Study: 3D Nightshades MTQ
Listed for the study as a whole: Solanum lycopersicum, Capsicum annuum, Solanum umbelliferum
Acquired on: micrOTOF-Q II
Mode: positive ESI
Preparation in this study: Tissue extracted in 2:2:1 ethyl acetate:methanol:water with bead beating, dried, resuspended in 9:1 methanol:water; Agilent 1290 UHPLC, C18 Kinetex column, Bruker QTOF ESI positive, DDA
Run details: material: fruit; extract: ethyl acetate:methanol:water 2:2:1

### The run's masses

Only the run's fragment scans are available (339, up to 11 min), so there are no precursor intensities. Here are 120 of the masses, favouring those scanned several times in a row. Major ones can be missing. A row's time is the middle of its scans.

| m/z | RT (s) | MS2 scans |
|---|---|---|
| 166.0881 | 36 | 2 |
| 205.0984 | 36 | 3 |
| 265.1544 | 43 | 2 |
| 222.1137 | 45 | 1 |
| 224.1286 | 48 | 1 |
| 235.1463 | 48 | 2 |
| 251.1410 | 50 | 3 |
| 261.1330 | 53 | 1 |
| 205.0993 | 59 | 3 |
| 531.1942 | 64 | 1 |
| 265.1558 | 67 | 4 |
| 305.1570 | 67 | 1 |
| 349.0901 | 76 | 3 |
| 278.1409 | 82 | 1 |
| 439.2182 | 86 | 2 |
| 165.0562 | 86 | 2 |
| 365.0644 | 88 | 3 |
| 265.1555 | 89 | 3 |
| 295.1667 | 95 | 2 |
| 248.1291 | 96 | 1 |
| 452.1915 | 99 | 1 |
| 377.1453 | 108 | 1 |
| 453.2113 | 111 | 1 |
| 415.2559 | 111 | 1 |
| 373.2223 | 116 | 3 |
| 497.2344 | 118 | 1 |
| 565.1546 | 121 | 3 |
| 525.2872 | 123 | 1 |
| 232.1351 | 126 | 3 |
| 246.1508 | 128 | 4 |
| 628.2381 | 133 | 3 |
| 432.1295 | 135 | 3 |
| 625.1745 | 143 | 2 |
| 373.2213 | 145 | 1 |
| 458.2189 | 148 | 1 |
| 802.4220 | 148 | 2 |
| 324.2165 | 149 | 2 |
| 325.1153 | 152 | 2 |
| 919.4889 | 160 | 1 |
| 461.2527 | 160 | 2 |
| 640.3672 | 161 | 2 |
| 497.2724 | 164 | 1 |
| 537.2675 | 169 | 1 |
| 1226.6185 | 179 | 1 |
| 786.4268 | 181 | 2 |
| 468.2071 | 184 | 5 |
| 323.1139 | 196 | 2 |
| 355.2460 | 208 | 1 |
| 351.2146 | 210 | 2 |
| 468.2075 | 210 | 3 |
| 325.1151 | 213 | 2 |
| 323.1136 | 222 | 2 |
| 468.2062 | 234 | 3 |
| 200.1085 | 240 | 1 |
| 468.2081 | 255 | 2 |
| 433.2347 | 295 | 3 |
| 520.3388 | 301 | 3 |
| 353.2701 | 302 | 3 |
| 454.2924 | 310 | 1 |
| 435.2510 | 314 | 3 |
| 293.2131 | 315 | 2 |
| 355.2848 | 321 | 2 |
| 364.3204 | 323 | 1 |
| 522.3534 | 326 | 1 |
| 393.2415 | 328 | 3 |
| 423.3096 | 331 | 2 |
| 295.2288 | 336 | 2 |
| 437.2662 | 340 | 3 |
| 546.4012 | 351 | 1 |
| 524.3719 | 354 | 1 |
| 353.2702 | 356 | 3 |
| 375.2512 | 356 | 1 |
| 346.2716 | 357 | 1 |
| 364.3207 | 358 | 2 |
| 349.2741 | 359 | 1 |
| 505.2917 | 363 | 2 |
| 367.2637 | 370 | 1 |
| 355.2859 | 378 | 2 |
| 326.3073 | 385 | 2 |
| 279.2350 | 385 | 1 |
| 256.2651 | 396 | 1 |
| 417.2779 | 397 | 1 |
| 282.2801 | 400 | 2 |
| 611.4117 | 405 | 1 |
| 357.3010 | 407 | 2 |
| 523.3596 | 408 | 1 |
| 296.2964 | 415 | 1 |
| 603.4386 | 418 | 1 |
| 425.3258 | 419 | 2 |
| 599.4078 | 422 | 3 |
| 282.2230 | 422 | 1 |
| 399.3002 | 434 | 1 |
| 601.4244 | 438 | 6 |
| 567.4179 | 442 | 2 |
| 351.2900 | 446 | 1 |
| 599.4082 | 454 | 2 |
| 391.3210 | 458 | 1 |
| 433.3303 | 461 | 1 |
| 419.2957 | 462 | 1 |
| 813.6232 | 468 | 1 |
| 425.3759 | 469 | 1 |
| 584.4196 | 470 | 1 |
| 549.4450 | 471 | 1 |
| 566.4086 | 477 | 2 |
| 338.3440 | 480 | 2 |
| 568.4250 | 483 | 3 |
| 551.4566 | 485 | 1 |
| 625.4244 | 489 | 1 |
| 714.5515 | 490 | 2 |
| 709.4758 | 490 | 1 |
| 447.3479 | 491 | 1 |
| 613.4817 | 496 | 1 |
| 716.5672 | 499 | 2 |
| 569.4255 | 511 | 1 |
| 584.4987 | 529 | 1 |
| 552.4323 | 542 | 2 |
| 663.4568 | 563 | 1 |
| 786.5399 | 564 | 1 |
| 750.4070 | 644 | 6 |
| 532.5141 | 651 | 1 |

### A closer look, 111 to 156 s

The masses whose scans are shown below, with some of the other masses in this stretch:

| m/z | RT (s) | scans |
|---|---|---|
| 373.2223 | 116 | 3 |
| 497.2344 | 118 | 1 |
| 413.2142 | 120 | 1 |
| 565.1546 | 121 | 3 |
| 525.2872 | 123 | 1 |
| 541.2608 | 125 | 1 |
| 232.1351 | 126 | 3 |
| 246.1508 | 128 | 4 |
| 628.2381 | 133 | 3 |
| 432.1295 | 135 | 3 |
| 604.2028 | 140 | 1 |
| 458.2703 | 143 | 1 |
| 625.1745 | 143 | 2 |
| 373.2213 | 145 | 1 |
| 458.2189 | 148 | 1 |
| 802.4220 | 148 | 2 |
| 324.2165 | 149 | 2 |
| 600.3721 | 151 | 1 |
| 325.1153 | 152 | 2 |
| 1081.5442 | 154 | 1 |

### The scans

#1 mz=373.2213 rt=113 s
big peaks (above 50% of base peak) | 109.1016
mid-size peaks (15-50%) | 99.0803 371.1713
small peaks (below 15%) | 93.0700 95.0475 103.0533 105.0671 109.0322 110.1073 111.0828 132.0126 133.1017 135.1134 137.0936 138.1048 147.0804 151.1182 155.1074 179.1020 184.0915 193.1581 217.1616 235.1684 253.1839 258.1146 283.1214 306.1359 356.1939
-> Best ion formula, uncertain: C19H33O7+. This scan alone may not settle the call. Estimated probability 0.71.
Ranked candidates for C19H32O7 [M+H]+:
CC1=CC(=O)CC(C)(C)C1CCC(C)OC1OC(CO)C(O)C(O)C1O, p=0.10
9-Hydroxy-7-megastigmen-3-one glucoside, CC(C=CC1C(C)CC(=O)CC1(C)C)OC1OC(CO)C(O)C(O)C1O, p=0.06
Megastigm-5-en-4-one 9-glucoside, CC1=C(CCC(C)OC2OC(CO)C(O)C(O)C2O)C(C)(C)CCC1=O, p=0.05
other, p=0.79

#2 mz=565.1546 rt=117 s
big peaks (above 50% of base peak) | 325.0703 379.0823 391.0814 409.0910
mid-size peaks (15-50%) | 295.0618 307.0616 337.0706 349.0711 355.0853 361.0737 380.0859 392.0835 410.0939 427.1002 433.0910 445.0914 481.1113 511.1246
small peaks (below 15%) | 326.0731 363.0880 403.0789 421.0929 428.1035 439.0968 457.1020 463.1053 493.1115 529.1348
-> Losses from the precursor: 2 H2O to 529.1348, 3 H2O to 511.1246. Ion formula C26H29O14+; adduct and structure open.

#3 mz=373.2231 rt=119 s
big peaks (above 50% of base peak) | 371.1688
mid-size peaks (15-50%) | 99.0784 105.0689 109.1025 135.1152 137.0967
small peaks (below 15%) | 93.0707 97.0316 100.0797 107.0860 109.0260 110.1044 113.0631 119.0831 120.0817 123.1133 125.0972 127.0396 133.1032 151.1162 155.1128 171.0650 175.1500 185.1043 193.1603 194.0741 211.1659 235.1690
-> Losses from the precursor: C6H12O6 to 193.1603. C19H33O7+; most likely C19H32O7 as [M+H]+. No structure assigned. Much of the strong signal is not assigned to this ion.

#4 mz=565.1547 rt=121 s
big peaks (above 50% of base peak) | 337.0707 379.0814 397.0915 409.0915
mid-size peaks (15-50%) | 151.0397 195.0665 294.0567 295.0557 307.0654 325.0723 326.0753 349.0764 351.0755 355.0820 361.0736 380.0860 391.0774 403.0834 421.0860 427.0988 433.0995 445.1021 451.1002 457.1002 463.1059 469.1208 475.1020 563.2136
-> Ion formula C26H29O14+; adduct and structure open. Estimated probability 1.00.

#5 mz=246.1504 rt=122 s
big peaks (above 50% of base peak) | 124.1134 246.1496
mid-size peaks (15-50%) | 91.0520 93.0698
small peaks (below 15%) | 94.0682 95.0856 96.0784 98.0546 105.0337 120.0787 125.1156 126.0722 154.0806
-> [M+H]+ of C15H19NO2; best candidate, uncertain: 3beta-Benzoyloxytropane, CN1C2CCC1CC(OC(=O)c1ccccc1)C2. Estimated probability 0.64. Likely class: Benzene and substituted derivatives.
Ranked candidates for C15H19NO2 [M+H]+:
3beta-Benzoyloxytropane, CN1C2CCC1CC(OC(=O)c1ccccc1)C2, p=0.64
other, p=0.36

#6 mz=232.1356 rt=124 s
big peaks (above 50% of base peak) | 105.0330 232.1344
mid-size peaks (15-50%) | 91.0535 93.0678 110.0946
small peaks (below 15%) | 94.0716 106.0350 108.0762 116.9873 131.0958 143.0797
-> Best ion formula, uncertain: C14H18NO2+. This scan alone may not settle the call. Estimated probability 0.80.

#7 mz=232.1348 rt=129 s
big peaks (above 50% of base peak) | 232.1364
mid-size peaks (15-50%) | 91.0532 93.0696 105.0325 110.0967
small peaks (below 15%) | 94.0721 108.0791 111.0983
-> Best ion formula, uncertain: C14H18NO2+. This scan alone may not settle the call. Estimated probability 0.61.
Ranked candidates for C14H17NO2 [M+H]+:
[(1R,5S)-8-azabicyclo[3.2.1]octan-3-yl] benzoate, O=C(OC1CC2CCC(C1)N2)c1ccccc1, p=0.37
other, p=0.63

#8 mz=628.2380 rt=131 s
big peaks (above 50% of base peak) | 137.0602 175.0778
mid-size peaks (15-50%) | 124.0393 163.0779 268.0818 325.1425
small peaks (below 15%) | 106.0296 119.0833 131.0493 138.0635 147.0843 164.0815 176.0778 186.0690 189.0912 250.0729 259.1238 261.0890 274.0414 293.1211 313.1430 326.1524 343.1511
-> Ion formula C32H38NO12+; adduct and structure open. Estimated probability 0.92.

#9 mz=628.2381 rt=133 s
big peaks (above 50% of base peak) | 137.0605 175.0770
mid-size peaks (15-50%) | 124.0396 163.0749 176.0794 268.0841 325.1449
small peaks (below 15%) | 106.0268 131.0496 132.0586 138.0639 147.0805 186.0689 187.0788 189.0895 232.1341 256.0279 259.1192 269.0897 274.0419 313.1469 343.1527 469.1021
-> Ion formula C32H38NO12+; adduct and structure open. Estimated probability 0.92.

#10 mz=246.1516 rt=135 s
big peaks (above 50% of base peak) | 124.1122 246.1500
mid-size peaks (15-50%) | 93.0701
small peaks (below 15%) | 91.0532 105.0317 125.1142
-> [M+H]+ of C15H19NO2; best candidate, uncertain: 3beta-Benzoyloxytropane, CN1C2CCC1CC(OC(=O)c1ccccc1)C2. Estimated probability 0.65. Likely class: Benzene and substituted derivatives.
Ranked candidates for C15H19NO2 [M+H]+:
3beta-Benzoyloxytropane, CN1C2CCC1CC(OC(=O)c1ccccc1)C2, p=0.65
other, p=0.35

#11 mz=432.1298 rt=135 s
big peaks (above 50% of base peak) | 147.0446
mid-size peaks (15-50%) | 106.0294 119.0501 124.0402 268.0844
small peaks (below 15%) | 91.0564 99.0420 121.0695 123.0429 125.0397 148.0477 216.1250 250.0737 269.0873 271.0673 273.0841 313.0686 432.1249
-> C21H22NO9+; most likely C21H21NO9 as [M+H]+. No structure assigned. Estimated probability 0.90.
Ranked candidates for C21H21NO9 [M+H]+:
O=C(C=Cc1ccc(O)cc1)OC1OC(COC(=O)c2cccnc2)C(O)C(O)C1O (in silico), p=0.15
O=C(C=Cc1ccc(O)cc1)OCC1OC(OC(=O)c2cccnc2)C(O)C(O)C1O (in silico), p=0.04
other, p=0.81

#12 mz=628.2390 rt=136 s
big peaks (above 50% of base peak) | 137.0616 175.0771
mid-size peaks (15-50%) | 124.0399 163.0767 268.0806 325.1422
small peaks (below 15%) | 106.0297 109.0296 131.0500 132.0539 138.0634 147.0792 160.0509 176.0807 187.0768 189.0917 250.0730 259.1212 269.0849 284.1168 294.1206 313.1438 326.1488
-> Ion formula C32H38NO12+; adduct and structure open. Estimated probability 0.92.

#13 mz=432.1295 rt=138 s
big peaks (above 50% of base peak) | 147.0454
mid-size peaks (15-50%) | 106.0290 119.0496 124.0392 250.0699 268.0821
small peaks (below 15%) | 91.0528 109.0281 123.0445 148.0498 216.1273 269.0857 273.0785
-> C21H22NO9+; most likely C21H21NO9 as [M+H]+. No structure assigned. Estimated probability 0.91.
Ranked candidates for C21H21NO9 [M+H]+:
O=C(C=Cc1ccc(O)cc1)OC1OC(COC(=O)c2cccnc2)C(O)C(O)C1O (in silico), p=0.15
O=C(C=Cc1ccc(O)cc1)OCC1OC(OC(=O)c2cccnc2)C(O)C(O)C1O (in silico), p=0.04
other, p=0.81

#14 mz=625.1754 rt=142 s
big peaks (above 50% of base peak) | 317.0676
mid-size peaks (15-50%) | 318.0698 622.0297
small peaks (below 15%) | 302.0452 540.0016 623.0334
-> Ion formula C28H33O16+; adduct and structure open. Estimated probability 1.00. Likely class: Flavonoids.

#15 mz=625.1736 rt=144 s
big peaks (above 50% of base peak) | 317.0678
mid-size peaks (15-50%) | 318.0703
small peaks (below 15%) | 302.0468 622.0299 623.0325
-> Ion formula C28H33O16+; adduct and structure open. Estimated probability 1.00. Likely class: Flavonoids.

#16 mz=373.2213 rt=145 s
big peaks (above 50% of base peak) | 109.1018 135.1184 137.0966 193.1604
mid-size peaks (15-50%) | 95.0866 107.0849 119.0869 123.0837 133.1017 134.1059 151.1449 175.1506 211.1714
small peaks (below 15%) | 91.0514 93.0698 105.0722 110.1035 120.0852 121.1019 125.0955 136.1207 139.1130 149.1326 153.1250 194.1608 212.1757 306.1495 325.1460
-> Losses from the precursor: C6H12O6 to 193.1604. C19H33O7+; most likely C19H32O7 as [M+H]+. No structure assigned. Estimated probability 0.95. Likely class: Fatty Acyls.
Ranked candidates for C19H32O7 [M+H]+:
CC1=CC(=O)CC(C)(C)C1CCC(C)OC1OC(CO)C(O)C(O)C1O, p=0.12
other, p=0.88

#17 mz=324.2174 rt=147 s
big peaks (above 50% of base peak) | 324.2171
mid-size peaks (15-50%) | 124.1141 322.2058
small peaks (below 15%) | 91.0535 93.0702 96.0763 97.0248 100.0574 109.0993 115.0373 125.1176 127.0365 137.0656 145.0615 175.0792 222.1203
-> C18H30NO4+; most likely C18H29NO4 as [M+H]+. No structure assigned. This scan alone may not settle the call. Estimated probability 0.89.
Ranked candidates for C18H29NO4 [M+H]+:
CN1C2CCC1CC(OC(=O)C1C(O)C(O)C3CC1C3(C)C)C2, p=0.21
other, p=0.79

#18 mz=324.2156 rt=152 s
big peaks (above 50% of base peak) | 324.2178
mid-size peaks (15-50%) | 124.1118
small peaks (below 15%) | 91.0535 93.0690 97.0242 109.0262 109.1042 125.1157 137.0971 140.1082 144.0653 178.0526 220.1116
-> C18H30NO4+; most likely C18H29NO4 as [M+H]+. No structure assigned. Estimated probability 0.95.
Ranked candidates for C18H29NO4 [M+H]+:
CN1C2CCC1CC(OC(=O)C1C(O)C(O)C3CC1C3(C)C)C2, p=0.24
other, p=0.76

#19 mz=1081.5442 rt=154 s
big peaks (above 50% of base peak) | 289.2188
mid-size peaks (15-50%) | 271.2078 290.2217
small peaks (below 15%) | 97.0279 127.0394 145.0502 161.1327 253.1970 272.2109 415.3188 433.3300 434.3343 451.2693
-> Ion formula C51H85O24+; adduct and structure open. Estimated probability 0.99. Likely class: Steroids and steroid derivatives.

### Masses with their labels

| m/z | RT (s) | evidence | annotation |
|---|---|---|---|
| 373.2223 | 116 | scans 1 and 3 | probably C19H32O7 [M+H]+ (the spectrum may be mixed) |
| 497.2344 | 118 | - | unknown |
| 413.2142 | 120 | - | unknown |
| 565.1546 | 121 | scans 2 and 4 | probably C26H29O14+ |
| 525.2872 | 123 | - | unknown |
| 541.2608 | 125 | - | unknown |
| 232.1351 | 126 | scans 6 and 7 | tentatively C14H18NO2+ |
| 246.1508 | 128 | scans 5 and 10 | tentatively 3beta-Benzoyloxytropane, C15H19NO2 [M+H]+ |
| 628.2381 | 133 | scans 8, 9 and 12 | C32H38NO12+ |
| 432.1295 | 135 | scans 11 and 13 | probably C21H21NO9 [M+H]+ |
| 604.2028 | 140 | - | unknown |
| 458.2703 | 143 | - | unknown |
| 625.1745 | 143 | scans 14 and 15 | C28H33O16+ |
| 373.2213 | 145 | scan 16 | probably C19H32O7 [M+H]+ |
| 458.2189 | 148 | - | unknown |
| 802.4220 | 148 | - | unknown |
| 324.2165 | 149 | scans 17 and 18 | probably C18H29NO4 [M+H]+ |
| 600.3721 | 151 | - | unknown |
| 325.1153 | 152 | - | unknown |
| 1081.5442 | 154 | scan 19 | C51H85O24+ |